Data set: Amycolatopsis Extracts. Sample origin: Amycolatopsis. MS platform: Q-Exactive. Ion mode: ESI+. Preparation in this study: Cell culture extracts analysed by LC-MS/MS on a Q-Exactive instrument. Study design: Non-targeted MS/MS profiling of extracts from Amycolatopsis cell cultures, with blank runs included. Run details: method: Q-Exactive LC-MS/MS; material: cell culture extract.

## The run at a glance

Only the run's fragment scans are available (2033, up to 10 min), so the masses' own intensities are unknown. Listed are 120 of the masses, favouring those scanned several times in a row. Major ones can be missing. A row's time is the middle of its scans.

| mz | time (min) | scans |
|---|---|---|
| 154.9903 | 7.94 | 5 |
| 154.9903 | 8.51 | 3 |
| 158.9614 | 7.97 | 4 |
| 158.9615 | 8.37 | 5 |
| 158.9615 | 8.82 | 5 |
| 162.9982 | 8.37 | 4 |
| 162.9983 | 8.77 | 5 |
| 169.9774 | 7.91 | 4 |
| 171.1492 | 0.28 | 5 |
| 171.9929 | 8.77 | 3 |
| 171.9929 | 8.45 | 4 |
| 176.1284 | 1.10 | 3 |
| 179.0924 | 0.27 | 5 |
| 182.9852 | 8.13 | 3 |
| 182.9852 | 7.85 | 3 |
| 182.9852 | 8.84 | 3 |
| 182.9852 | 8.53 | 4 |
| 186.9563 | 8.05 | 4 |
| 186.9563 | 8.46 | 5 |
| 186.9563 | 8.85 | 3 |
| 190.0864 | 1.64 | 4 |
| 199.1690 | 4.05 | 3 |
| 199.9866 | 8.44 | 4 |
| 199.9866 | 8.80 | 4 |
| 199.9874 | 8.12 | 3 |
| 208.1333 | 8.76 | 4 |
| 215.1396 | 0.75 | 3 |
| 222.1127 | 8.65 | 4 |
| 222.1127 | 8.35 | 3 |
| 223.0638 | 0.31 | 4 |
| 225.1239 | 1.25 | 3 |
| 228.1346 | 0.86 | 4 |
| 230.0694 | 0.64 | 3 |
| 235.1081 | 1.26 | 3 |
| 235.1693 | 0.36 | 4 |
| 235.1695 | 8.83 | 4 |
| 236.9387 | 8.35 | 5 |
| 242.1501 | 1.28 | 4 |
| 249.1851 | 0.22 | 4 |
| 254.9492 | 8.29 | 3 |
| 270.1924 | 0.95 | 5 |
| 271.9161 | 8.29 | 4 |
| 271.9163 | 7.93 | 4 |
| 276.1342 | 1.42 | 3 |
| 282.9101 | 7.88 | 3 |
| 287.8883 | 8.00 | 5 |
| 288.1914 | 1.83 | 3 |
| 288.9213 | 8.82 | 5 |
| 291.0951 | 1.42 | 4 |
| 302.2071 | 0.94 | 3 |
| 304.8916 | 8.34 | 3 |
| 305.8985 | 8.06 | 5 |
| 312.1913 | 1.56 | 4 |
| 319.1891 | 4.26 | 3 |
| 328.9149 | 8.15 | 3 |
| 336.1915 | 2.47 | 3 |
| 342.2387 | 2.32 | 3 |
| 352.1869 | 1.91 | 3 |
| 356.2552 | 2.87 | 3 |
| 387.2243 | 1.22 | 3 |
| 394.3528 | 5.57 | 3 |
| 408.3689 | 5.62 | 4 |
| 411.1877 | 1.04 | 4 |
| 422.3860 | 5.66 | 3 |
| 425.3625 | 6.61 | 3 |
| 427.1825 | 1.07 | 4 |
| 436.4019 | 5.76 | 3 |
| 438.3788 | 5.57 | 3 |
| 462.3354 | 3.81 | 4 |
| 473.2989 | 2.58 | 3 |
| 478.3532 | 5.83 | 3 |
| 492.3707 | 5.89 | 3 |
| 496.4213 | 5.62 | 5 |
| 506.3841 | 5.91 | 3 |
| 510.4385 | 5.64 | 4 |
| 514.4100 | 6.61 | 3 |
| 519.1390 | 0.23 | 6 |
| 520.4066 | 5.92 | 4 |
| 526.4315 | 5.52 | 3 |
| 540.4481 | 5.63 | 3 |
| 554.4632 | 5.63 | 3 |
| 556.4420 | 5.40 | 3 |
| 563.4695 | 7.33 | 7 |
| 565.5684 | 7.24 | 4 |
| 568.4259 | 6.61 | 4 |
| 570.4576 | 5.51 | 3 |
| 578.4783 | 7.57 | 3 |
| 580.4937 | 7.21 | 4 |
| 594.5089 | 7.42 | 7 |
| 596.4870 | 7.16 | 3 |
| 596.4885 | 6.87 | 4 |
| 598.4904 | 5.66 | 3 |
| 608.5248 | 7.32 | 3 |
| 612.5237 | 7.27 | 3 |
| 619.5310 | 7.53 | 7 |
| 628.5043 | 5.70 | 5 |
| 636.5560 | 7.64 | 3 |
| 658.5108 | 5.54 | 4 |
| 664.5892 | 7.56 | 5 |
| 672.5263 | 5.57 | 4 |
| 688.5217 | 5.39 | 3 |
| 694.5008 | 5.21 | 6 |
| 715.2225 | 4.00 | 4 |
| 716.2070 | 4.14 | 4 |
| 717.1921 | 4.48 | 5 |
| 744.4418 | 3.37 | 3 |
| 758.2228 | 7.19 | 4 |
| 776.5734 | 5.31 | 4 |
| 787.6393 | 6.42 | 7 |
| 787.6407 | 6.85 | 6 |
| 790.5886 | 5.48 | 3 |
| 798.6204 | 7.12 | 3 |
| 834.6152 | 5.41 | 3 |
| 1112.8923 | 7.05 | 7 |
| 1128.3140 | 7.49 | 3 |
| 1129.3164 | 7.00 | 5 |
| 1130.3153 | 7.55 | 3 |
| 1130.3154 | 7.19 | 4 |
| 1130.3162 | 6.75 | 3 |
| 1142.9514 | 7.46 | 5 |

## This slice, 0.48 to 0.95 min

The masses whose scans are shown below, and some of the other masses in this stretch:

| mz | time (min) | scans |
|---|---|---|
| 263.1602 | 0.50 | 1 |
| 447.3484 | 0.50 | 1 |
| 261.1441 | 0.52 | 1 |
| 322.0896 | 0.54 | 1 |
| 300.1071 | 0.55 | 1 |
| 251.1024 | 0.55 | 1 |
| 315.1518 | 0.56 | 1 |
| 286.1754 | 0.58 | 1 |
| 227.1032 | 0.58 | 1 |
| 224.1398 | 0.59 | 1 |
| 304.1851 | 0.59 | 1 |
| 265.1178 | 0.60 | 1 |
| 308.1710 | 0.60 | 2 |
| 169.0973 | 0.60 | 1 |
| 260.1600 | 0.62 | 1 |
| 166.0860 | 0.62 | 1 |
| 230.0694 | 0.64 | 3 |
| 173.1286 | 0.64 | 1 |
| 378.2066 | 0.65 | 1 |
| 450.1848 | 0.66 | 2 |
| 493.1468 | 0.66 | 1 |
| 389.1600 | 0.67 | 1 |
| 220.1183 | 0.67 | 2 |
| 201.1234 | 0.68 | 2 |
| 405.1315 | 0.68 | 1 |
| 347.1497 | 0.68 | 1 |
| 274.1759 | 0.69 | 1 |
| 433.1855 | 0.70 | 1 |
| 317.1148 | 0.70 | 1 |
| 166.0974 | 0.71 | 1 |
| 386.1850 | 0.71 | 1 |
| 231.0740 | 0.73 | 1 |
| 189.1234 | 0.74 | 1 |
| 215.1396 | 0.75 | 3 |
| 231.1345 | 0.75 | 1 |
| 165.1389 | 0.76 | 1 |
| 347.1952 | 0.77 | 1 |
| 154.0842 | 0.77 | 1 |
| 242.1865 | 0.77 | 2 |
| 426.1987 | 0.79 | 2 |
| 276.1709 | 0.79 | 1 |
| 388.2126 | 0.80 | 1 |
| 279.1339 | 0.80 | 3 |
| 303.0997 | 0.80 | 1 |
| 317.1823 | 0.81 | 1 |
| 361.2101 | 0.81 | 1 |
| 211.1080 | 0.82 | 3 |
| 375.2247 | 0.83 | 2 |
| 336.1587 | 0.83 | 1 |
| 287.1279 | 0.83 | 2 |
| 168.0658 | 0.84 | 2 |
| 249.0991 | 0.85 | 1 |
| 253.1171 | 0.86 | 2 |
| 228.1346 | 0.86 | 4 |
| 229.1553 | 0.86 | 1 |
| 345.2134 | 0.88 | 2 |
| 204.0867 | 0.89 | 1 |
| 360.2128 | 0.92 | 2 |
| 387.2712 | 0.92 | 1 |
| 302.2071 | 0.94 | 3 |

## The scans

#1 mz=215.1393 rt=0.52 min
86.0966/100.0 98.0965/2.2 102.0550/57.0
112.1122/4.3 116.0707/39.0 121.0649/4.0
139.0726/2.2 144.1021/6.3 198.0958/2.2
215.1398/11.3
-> Ion C10H19N2O3+, likely [M+H]+ of C10H18N2O3; structure open. Class: Carboxylic acids and derivatives.
Peaks: 86.0966 C5H12N+ (C5H7NO3 lost); 102.0550 C4H8NO2+ (C6H11NO lost); 112.1122 C7H14N+ (C3H5NO3 lost); 116.0707 C5H10NO2+ (C5H9NO lost); 144.1021 C7H14NO2+ (C3H5NO lost); 215.1398 precursor

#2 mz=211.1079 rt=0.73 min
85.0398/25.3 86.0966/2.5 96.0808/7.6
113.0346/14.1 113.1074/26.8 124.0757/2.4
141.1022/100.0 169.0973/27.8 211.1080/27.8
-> Ion formula C10H15N2O3+; adduct and structure open. Class: Carboxylic acids and derivatives.
Peaks: 85.0398 C3H5N2O+ (C7H10O2 lost); 96.0808 C6H10N+ (C4H5NO3 lost); 113.0346 C4H5N2O2+ (C6H10O lost); 113.1074 C6H13N2+ (C4H2O3 lost); 141.1022 C7H13N2O+ (C3H2O2 lost); 169.0973 C8H13N2O2+ (C2H2O lost); 211.1080 precursor

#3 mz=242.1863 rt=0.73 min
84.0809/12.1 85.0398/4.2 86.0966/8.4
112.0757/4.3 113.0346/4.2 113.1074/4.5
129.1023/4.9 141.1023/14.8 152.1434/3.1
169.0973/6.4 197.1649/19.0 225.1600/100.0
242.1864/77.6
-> Ion formula C12H24N3O2+; adduct and structure open.
Peaks: 84.0809 C5H10N+ (C7H14N2O2 lost); 85.0398 C3H5N2O+ (C9H19NO lost); 86.0966 C5H12N+ (C7H12N2O2 lost); 112.0757 C6H10NO+ (C6H14N2O lost); 113.0346 C4H5N2O2+ (C8H19N lost); 113.1074 C6H13N2+ (C6H11NO2 lost); 129.1023 C6H13N2O+ (C6H11NO lost); 141.1023 C7H13N2O+ (C5H11NO lost); 169.0973 C8H13N2O2+ (C4H11N lost); 197.1649 C11H21N2O+ (CH3NO lost); 225.1600 C12H21N2O2+ (NH3 lost); 242.1864 precursor

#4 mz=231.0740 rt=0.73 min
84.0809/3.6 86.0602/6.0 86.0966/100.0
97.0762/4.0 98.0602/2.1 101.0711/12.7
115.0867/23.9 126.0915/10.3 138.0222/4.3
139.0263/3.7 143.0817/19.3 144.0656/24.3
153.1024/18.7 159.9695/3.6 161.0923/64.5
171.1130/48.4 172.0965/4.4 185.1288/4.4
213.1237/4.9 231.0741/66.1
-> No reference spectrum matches. Formula: undetermined. By mass alone: 143.0817 C6H11N2O2+, 101.0711 C4H9N2O+, 86.0602 C4H8NO+.

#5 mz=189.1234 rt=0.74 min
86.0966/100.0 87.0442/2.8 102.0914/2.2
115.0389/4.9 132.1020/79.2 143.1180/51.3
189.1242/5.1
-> Ion formula C8H17N2O3+; adduct and structure open. Class: Carboxylic acids and derivatives.
Peaks: 86.0966 C5H12N+ (C3H5NO3 lost); 115.0389 C5H7O3+ (C3H10N2 lost); 132.1020 C6H14NO2+ (C2H3NO lost); 143.1180 C7H15N2O+ (CH2O2 lost); 189.1242 precursor

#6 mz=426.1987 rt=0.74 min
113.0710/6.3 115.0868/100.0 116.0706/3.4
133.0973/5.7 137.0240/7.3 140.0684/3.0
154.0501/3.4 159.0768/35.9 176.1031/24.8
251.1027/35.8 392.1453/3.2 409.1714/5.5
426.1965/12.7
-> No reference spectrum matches. Formula candidates: C18H28N5O7+, score 0.49. By mass alone: 159.0768 C6H11N2O3+, 133.0973 C5H13N2O2+, 115.0868 C5H11N2O+, 113.0710 C5H9N2O+.

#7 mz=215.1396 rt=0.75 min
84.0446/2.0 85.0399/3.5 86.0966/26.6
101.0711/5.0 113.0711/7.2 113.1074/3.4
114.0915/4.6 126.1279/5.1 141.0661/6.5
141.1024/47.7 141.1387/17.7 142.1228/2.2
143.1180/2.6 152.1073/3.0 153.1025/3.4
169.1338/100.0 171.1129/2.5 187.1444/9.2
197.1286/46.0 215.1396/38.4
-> Ion formula C10H19N2O3+; adduct and structure open.
Peaks: 86.0966 C5H12N+ (C5H7NO3 lost); 101.0711 C4H9N2O+ (C6H10O2 lost); 113.0711 C5H9N2O+ (C5H10O2 lost); 114.0915 C6H12NO+ (C4H7NO2 lost); 126.1279 C8H16N+ (C2H3NO3 lost); 141.0661 C6H9N2O2+ (C4H10O lost); 141.1024 C7H13N2O+ (C3H6O2 lost); 141.1387 C8H17N2+ (C2H2O3 lost); 169.1338 C9H17N2O+ (CH2O2 lost); 187.1444 C9H19N2O2+ (CO lost); 197.1286 C10H17N2O2+ (H2O lost); 215.1396 precursor

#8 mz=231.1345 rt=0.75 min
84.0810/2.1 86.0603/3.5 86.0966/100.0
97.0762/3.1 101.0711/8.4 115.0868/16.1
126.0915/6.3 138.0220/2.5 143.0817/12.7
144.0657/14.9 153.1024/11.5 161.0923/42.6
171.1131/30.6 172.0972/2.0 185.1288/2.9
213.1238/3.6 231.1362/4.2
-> Ion C10H19N2O4+, likely [M+H]+ of C10H18N2O4; structure open. Class: Carboxylic acids and derivatives.
Peaks: 86.0966 C5H12N+ (C5H7NO4 lost); 101.0711 C4H9N2O+ (C6H10O3 lost); 115.0868 C5H11N2O+ (C5H8O3 lost); 126.0915 C7H12NO+ (C3H7NO3 lost); 143.0817 C6H11N2O2+ (C4H8O2 lost); 144.0657 C6H10NO3+ (C4H9NO lost); 153.1024 C8H13N2O+ (C2H6O3 lost); 161.0923 C6H13N2O3+ (C4H6O lost); 171.1131 C8H15N2O2+ (C2H4O2 lost); 231.1362 precursor
Chance of each structure for C10H18N2O4 [M+H]+: CCCC(=O)NC(CCNC(C)=O)C(=O)O (in silico): 0.19; CCCC(=O)NCCC(NC(C)=O)C(=O)O (in silico): 0.03; other: 0.78

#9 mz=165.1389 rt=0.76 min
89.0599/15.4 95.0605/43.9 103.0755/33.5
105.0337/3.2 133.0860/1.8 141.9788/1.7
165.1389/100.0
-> Best ion formula, uncertain: C10H17N2+.

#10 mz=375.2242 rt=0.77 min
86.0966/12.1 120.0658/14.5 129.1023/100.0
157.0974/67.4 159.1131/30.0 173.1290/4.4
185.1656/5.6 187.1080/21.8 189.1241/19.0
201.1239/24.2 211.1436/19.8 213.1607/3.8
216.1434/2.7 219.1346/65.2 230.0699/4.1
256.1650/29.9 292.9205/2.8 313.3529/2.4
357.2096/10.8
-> Ion C16H31N4O6+, likely [M+H]+ of C16H30N4O6; structure open.
Peaks: 86.0966 C5H12N+; 120.0658 C4H10NO3+; 129.1023 C6H13N2O+; 157.0974 C7H13N2O2+; 159.1131 C7H15N2O2+; 173.1290 C8H17N2O2+; 185.1656 C10H21N2O+ (C6H10N2O5 lost); 187.1080 C8H15N2O3+ (C8H16N2O3 lost); 189.1241 C8H17N2O3+ (C8H14N2O3 lost); 201.1239 C9H17N2O3+ (C7H14N2O3 lost); 211.1436 C11H19N2O2+ (C5H12N2O4 lost); 219.1346 C9H19N2O4+ (C7H12N2O2 lost); 256.1650 C12H22N3O3+ (C4H9NO3 lost)
Chance of each structure for C16H30N4O6 [M+H]+: CC(C)C(NC(=O)CN)C(=O)NC(C(=O)NC(C(=O)O)C(C)O)C(C)C (in silico): 0.19; other: 0.81

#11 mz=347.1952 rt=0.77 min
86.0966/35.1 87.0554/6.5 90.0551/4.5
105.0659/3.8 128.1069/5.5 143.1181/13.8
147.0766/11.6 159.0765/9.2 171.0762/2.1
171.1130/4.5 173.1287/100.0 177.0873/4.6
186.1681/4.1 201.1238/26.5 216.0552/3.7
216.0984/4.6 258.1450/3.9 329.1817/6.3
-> Ion C14H27N4O6+, likely [M+H]+ of C14H26N4O6; structure open. Class: Polypeptides.
Peaks: 86.0966 C5H12N+; 87.0554 C3H7N2O+; 90.0551 C3H8NO2+; 128.1069 C7H14NO+; 143.1181 C7H15N2O+; 147.0766 C5H11N2O3+; 159.0765 C6H11N2O3+ (C8H16N2O3 lost); 171.1130 C8H15N2O2+ (C6H12N2O4 lost); 173.1287 C8H17N2O2+ (C6H10N2O4 lost); 177.0873 C6H13N2O4+ (C8H14N2O2 lost); 201.1238 C9H17N2O3+ (C5H10N2O3 lost); 216.0984 C8H14N3O4+ (C6H13NO2 lost); 329.1817 C14H25N4O5+ (H2O lost)

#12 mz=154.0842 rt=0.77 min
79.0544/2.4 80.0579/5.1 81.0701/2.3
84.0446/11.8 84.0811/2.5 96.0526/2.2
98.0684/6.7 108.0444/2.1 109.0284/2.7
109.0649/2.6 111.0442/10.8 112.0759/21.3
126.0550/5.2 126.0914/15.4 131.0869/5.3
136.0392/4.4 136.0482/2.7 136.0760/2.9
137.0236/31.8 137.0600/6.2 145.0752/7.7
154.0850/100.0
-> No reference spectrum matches. Formula: undetermined. By mass alone: 112.0759 C6H10NO+, 84.0811 C5H10N+, 84.0446 C4H6NO+. Possible markers: 84.0446 (glutamate or glutamine fragment).

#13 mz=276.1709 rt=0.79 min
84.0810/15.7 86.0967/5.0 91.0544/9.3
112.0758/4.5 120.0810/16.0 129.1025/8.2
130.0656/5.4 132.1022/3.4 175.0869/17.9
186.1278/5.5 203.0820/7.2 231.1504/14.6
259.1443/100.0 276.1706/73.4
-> Ion formula C15H22N3O2+; adduct and structure open.
Peaks: 84.0810 C5H10N+ (C10H12N2O2 lost); 86.0967 C5H12N+ (C10H10N2O2 lost); 91.0544 C7H7+ (C8H15N3O2 lost); 112.0758 C6H10NO+ (C9H12N2O lost); 120.0810 C8H10N+ (C7H12N2O2 lost); 129.1025 C6H13N2O+ (C9H9NO lost); 130.0656 C9H8N+ (C6H14N2O2 lost); 175.0869 C10H11N2O+ (C5H11NO lost); 186.1278 C13H16N+ (C2H6N2O2 lost); 203.0820 C11H11N2O2+ (C4H11N lost); 231.1504 C14H19N2O+ (CH3NO lost); 259.1443 C15H19N2O2+ (NH3 lost); 276.1706 precursor
Chance of each structure for C15H21N3O2 [M+H]+: 3-(4-aminobutyl)-6-benzylpiperazine-2,5-dione, NCCCCC1NC(=O)C(Cc2ccccc2)NC1=O: 0.41; other: 0.59

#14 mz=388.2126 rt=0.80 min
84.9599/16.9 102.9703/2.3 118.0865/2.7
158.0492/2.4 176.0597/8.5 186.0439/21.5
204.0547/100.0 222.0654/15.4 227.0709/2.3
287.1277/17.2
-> Reads as calcium adduct ion (CaC18H36O6+).

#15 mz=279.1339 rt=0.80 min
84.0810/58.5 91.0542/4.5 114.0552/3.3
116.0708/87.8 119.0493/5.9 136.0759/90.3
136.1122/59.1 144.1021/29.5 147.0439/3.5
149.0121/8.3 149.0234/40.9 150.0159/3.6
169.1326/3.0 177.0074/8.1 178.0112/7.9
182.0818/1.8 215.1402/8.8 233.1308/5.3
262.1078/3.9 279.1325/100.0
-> Ion C14H19N2O4+, likely [M+H]+ of C14H18N2O4; structure open. A better scan would help confirm this.
Peaks: 84.0810 C5H10N+ (C9H9NO4 lost); 91.0542 C7H7+ (C7H12N2O4 lost); 116.0708 C5H10NO2+ (C9H9NO2 lost); 119.0493 C8H7O+ (C6H12N2O3 lost); 136.0759 C8H10NO+ (C6H9NO3 lost); 136.1122 C9H14N+ (C5H5NO4 lost); 144.1021 C7H14NO2+ (C7H5NO2 lost); 149.0234 C8H5O3+ (C6H14N2O lost); 262.1078 C14H16NO4+ (NH3 lost); 279.1325 precursor
Chance of each structure for C14H18N2O4 [M+H]+: tyrosyl-proline, NC(Cc1ccc(O)cc1)C(=O)N1CCCC1C(=O)O: 0.21; other: 0.79

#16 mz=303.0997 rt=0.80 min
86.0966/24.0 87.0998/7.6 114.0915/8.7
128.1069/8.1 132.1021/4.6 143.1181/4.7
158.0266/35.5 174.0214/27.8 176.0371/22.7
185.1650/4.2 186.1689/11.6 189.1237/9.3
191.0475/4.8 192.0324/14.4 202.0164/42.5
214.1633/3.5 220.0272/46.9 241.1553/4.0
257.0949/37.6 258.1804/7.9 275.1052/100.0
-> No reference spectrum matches. Formula candidates: C12H19N2O5S+, score 0.14. Precursor loses CO to 275.1052, CH2O2 to 257.0949. By mass alone: 86.0966 C5H12N+. Possible markers: 86.0966 (leucine or isoleucine immonium).

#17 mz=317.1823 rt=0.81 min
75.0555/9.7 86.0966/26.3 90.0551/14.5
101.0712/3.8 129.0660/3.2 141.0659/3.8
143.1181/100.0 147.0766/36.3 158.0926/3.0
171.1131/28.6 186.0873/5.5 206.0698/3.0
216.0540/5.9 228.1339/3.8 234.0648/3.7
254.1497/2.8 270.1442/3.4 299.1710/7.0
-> Ion C13H25N4O5+, likely [M+H]+ of C13H24N4O5; structure open. Class: Polypeptides.
Peaks: 75.0555 C2H7N2O+; 86.0966 C5H12N+; 90.0551 C3H8NO2+; 143.1181 C7H15N2O+ (C6H10N2O4 lost); 147.0766 C5H11N2O3+ (C8H14N2O2 lost); 171.1131 C8H15N2O2+ (C5H10N2O3 lost); 186.0873 C7H12N3O3+ (C6H13NO2 lost); 299.1710 C13H23N4O4+ (H2O lost)

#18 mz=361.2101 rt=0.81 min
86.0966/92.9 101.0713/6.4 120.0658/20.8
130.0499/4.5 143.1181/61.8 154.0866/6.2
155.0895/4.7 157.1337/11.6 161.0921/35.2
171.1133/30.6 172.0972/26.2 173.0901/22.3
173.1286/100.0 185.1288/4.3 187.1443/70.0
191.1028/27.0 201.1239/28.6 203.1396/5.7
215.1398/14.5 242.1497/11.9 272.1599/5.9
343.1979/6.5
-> Ion C15H29N4O6+, likely [M+H]+ of C15H28N4O6; structure open.
Peaks: 86.0966 C5H12N+; 101.0713 C4H9N2O+; 120.0658 C4H10NO3+; 130.0499 C5H8NO3+; 143.1181 C7H15N2O+; 154.0866 C8H12NO2+; 157.1337 C8H17N2O+; 161.0921 C6H13N2O3+; 171.1133 C8H15N2O2+ (C7H14N2O4 lost); 172.0972 C8H14NO3+ (C7H15N3O3 lost); 173.1286 C8H17N2O2+ (C7H12N2O4 lost); 185.1288 C9H17N2O2+ (C6H12N2O4 lost); 187.1443 C9H19N2O2+ (C6H10N2O4 lost); 191.1028 C7H15N2O4+ (C8H14N2O2 lost); 201.1239 C9H17N2O3+ (C6H12N2O3 lost); 203.1396 C9H19N2O3+ (C6H10N2O3 lost); 215.1398 C10H19N2O3+ (C5H10N2O3 lost); 242.1497 C11H20N3O3+ (C4H9NO3 lost); 272.1599 C12H22N3O4+ (C3H7NO2 lost); 343.1979 C15H27N4O5+ (H2O lost)

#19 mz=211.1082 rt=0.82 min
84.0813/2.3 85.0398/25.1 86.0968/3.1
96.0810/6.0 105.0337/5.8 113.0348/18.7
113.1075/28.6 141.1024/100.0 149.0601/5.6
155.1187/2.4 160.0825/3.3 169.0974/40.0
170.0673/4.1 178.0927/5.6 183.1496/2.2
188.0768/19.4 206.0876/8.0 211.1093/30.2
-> Ion formula C10H15N2O3+; adduct and structure open. Class: Carboxylic acids and derivatives.
Peaks: 85.0398 C3H5N2O+ (C7H10O2 lost); 96.0810 C6H10N+ (C4H5NO3 lost); 105.0337 C7H5O+ (C3H10N2O2 lost); 113.0348 C4H5N2O2+ (C6H10O lost); 113.1075 C6H13N2+ (C4H2O3 lost); 141.1024 C7H13N2O+ (C3H2O2 lost); 149.0601 C9H9O2+ (CH6N2O lost); 169.0974 C8H13N2O2+ (C2H2O lost); 211.1093 precursor
Chance of each structure for C10H16N2O4 [M+H-H2O]+: CC(C)CC1NC(=O)C(CC(=O)O)NC1=O: 0.15; other: 0.85

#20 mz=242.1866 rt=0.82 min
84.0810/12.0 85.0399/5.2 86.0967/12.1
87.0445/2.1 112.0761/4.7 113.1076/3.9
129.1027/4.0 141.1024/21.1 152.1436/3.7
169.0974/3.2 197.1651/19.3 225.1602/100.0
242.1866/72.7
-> Ion C12H24N3O2+, likely [M+H]+ of C12H23N3O2; structure open.
Peaks: 84.0810 C5H10N+ (C7H14N2O2 lost); 85.0399 C3H5N2O+ (C9H19NO lost); 86.0967 C5H12N+ (C7H12N2O2 lost); 112.0761 C6H10NO+ (C6H14N2O lost); 129.1027 C6H13N2O+ (C6H11NO lost); 141.1024 C7H13N2O+ (C5H11NO lost); 197.1651 C11H21N2O+ (CH3NO lost); 225.1602 C12H21N2O2+ (NH3 lost); 242.1866 precursor
Chance of each structure for C12H23N3O2 [M+H]+: 3-(4-aminobutyl)-6-(2-methylpropyl)piperazine-2,5-dione, CC(C)CC1NC(=O)C(CCCCN)NC1=O: 0.40; 3-(4-aminobutyl)-6-[(2S)-butan-2-yl]piperazine-2,5-dione, CCC(C)C1NC(=O)C(CCCCN)NC1=O (in silico): 0.10; other: 0.50

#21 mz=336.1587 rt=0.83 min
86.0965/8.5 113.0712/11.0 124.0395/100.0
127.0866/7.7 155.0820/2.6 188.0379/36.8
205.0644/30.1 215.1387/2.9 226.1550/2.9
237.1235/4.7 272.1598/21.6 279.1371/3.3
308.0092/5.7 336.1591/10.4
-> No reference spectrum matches. Formula candidates: C13H26N3O5S+, score 0.29. By mass alone: 113.0712 C5H9N2O+, 86.0965 C5H12N+.

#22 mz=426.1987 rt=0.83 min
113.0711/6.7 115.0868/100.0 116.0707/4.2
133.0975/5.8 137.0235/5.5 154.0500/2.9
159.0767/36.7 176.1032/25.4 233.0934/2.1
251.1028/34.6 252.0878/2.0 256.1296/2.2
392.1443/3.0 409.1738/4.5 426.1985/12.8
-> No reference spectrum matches. Formula candidates: C18H28N5O7+, score 0.49. By mass alone: 159.0767 C6H11N2O3+, 115.0868 C5H11N2O+, 113.0711 C5H9N2O+.

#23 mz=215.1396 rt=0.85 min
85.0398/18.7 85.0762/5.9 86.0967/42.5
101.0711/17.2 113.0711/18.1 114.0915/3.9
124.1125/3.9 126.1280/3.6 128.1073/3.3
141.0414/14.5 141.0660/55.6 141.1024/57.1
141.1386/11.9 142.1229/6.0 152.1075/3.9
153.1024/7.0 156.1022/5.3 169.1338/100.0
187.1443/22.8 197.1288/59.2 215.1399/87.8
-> Ion formula C10H19N2O3+; adduct and structure open.
Peaks: 85.0398 C3H5N2O+ (C7H14O2 lost); 85.0762 C4H9N2+ (C6H10O3 lost); 86.0967 C5H12N+ (C5H7NO3 lost); 101.0711 C4H9N2O+ (C6H10O2 lost); 113.0711 C5H9N2O+ (C5H10O2 lost); 141.0414 C6H7NO3+•; 141.0660 C6H9N2O2+ (C4H10O lost); 141.1024 C7H13N2O+ (C3H6O2 lost); 141.1386 C8H17N2+ (C2H2O3 lost); 142.1229 C8H16NO+ (C2H3NO2 lost); 153.1024 C8H13N2O+ (C2H6O2 lost); 156.1022 C8H14NO2+ (C2H5NO lost); 169.1338 C9H17N2O+ (CH2O2 lost); 187.1443 C9H19N2O2+ (CO lost); 197.1288 C10H17N2O2+ (H2O lost); 215.1399 precursor

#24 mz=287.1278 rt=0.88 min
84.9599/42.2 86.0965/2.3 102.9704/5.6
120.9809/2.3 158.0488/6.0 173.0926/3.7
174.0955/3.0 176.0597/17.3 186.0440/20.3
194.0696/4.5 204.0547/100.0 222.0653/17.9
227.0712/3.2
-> Reads as calcium adduct ion (CaC11H23N2O4+).

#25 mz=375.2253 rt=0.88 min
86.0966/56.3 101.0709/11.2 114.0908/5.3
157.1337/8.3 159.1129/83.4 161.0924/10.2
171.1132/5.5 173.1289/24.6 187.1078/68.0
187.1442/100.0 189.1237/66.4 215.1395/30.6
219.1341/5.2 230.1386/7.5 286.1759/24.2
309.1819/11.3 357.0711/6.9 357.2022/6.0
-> Ion C16H31N4O6+, likely [M+H]+ of C16H30N4O6; structure open. A better scan would help confirm this.
Peaks: 86.0966 C5H12N+; 101.0709 C4H9N2O+; 114.0908 C6H12NO+; 157.1337 C8H17N2O+; 159.1129 C7H15N2O2+; 161.0924 C6H13N2O3+; 171.1132 C8H15N2O2+; 173.1289 C8H17N2O2+; 187.1078 C8H15N2O3+ (C8H16N2O3 lost); 187.1442 C9H19N2O2+ (C7H12N2O4 lost); 189.1237 C8H17N2O3+ (C8H14N2O3 lost); 215.1395 C10H19N2O3+ (C6H12N2O3 lost); 219.1341 C9H19N2O4+ (C7H12N2O2 lost); 230.1386 C11H20NO4+ (C5H11N3O2 lost); 286.1759 C13H24N3O4+ (C3H7NO2 lost)

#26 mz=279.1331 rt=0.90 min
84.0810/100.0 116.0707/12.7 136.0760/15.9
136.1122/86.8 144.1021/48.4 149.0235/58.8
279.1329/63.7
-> Ion C14H19N2O4+, likely [M+H]+ of C14H18N2O4; structure open. A better scan would help confirm this.
Peaks: 84.0810 C5H10N+ (C9H9NO4 lost); 116.0707 C5H10NO2+ (C9H9NO2 lost); 136.0760 C8H10NO+ (C6H9NO3 lost); 136.1122 C9H14N+ (C5H5NO4 lost); 144.1021 C7H14NO2+ (C7H5NO2 lost); 149.0235 C8H5O3+ (C6H14N2O lost); 279.1329 precursor
Chance of each structure for C14H18N2O4 [M+H]+: tyrosyl-proline, NC(Cc1ccc(O)cc1)C(=O)N1CCCC1C(=O)O: 0.19; other: 0.81

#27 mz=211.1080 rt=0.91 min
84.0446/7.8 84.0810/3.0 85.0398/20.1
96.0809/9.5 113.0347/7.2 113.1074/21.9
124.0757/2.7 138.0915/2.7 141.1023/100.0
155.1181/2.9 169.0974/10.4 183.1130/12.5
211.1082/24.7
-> Ion formula C10H15N2O3+; adduct and structure open.
Peaks: 84.0446 C4H6NO+ (C6H9NO2 lost); 85.0398 C3H5N2O+ (C7H10O2 lost); 96.0809 C6H10N+ (C4H5NO3 lost); 113.0347 C4H5N2O2+ (C6H10O lost); 113.1074 C6H13N2+ (C4H2O3 lost); 141.1023 C7H13N2O+ (C3H2O2 lost); 169.0974 C8H13N2O2+ (C2H2O lost); 183.1130 C9H15N2O2+ (CO lost); 211.1082 precursor
Chance of each structure: CC(C)CC1NC(=O)C(CC(=O)O)NC1=O as [M+H-H2O]+: 0.13; 1-acetyl-3-(2-methylpropylidene)piperazine-2,5-dione, CC(=O)N1CC(=O)NC(=CC(C)C)C1=O as [M+H]+: 0.08; other: 0.79

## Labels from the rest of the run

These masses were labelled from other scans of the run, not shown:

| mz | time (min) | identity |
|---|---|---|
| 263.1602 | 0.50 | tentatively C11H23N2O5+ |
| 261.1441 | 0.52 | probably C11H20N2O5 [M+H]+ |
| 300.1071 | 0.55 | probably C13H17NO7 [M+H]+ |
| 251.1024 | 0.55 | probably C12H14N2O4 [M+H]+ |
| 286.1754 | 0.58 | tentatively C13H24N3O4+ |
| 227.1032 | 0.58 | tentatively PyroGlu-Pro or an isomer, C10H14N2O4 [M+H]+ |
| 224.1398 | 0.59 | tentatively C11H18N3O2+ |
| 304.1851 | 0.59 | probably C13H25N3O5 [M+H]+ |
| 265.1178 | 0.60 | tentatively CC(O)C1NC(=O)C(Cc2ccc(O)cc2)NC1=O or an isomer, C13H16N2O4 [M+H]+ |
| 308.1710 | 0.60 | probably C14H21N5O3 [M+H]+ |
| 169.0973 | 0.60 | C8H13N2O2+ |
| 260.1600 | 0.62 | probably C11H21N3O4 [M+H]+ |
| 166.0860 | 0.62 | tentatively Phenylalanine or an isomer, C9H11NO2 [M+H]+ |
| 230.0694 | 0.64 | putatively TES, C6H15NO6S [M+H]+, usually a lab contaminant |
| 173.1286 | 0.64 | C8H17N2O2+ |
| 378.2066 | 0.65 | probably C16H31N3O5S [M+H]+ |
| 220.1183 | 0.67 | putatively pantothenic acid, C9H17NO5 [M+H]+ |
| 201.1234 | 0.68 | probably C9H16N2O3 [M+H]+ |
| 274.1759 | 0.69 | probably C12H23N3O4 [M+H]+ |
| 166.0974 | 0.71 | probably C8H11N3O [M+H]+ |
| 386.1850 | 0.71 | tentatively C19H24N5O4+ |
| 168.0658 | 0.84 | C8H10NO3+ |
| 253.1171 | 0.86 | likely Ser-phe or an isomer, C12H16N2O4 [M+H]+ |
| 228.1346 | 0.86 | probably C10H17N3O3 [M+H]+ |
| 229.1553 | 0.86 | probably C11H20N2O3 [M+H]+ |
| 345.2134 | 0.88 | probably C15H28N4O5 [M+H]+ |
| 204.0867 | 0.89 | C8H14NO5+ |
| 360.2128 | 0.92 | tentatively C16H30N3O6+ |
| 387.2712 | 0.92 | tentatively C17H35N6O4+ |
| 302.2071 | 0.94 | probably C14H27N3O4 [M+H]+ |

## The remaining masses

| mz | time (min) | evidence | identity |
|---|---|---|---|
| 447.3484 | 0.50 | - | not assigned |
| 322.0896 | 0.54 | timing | probably [M+Na]+ of the molecule that gives 300.1071 (C13H17NO7) |
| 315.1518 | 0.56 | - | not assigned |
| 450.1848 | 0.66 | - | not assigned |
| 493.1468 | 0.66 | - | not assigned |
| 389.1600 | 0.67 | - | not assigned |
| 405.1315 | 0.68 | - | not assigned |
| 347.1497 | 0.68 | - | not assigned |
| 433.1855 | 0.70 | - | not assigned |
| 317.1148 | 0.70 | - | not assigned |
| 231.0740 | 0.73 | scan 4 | not assigned |
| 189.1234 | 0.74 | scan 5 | C8H17N2O3+ |
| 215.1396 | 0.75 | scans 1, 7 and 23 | probably C10H18N2O3 [M+H]+ |
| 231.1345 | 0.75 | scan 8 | probably C10H18N2O4 [M+H]+ |
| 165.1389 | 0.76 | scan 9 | tentatively C10H17N2+ |
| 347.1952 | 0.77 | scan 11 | probably C14H26N4O6 [M+H]+ |
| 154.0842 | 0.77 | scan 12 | not assigned |
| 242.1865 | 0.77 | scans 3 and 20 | probably C12H23N3O2 [M+H]+ |
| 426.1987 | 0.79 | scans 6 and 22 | not assigned |
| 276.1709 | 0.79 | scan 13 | C15H22N3O2+ |
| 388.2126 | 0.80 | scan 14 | probably a calcium adduct ion |
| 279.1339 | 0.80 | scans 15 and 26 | probably C14H18N2O4 [M+H]+ |
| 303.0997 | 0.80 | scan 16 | not assigned |
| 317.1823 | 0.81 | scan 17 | probably C13H24N4O5 [M+H]+ |
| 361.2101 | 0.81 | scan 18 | probably C15H28N4O6 [M+H]+ |
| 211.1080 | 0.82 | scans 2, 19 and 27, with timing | probably [M+H-NH3]+ of the molecule that gives 228.1346 (C10H17N3O3) |
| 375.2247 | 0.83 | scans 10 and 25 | probably C16H30N4O6 [M+H]+ |
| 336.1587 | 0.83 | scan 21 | not assigned |
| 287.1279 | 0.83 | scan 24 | probably a calcium adduct ion |
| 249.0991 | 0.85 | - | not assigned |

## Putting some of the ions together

- At 0.55 min, 2 masses probably come from one molecule, C13H17NO7: 300.1071 [M+H]+ and 322.0896 [M+Na]+.
- At 0.86 min, 2 masses probably come from one molecule, C10H17N3O3: 228.1346 [M+H]+ and 211.1080 [M+H-NH3]+.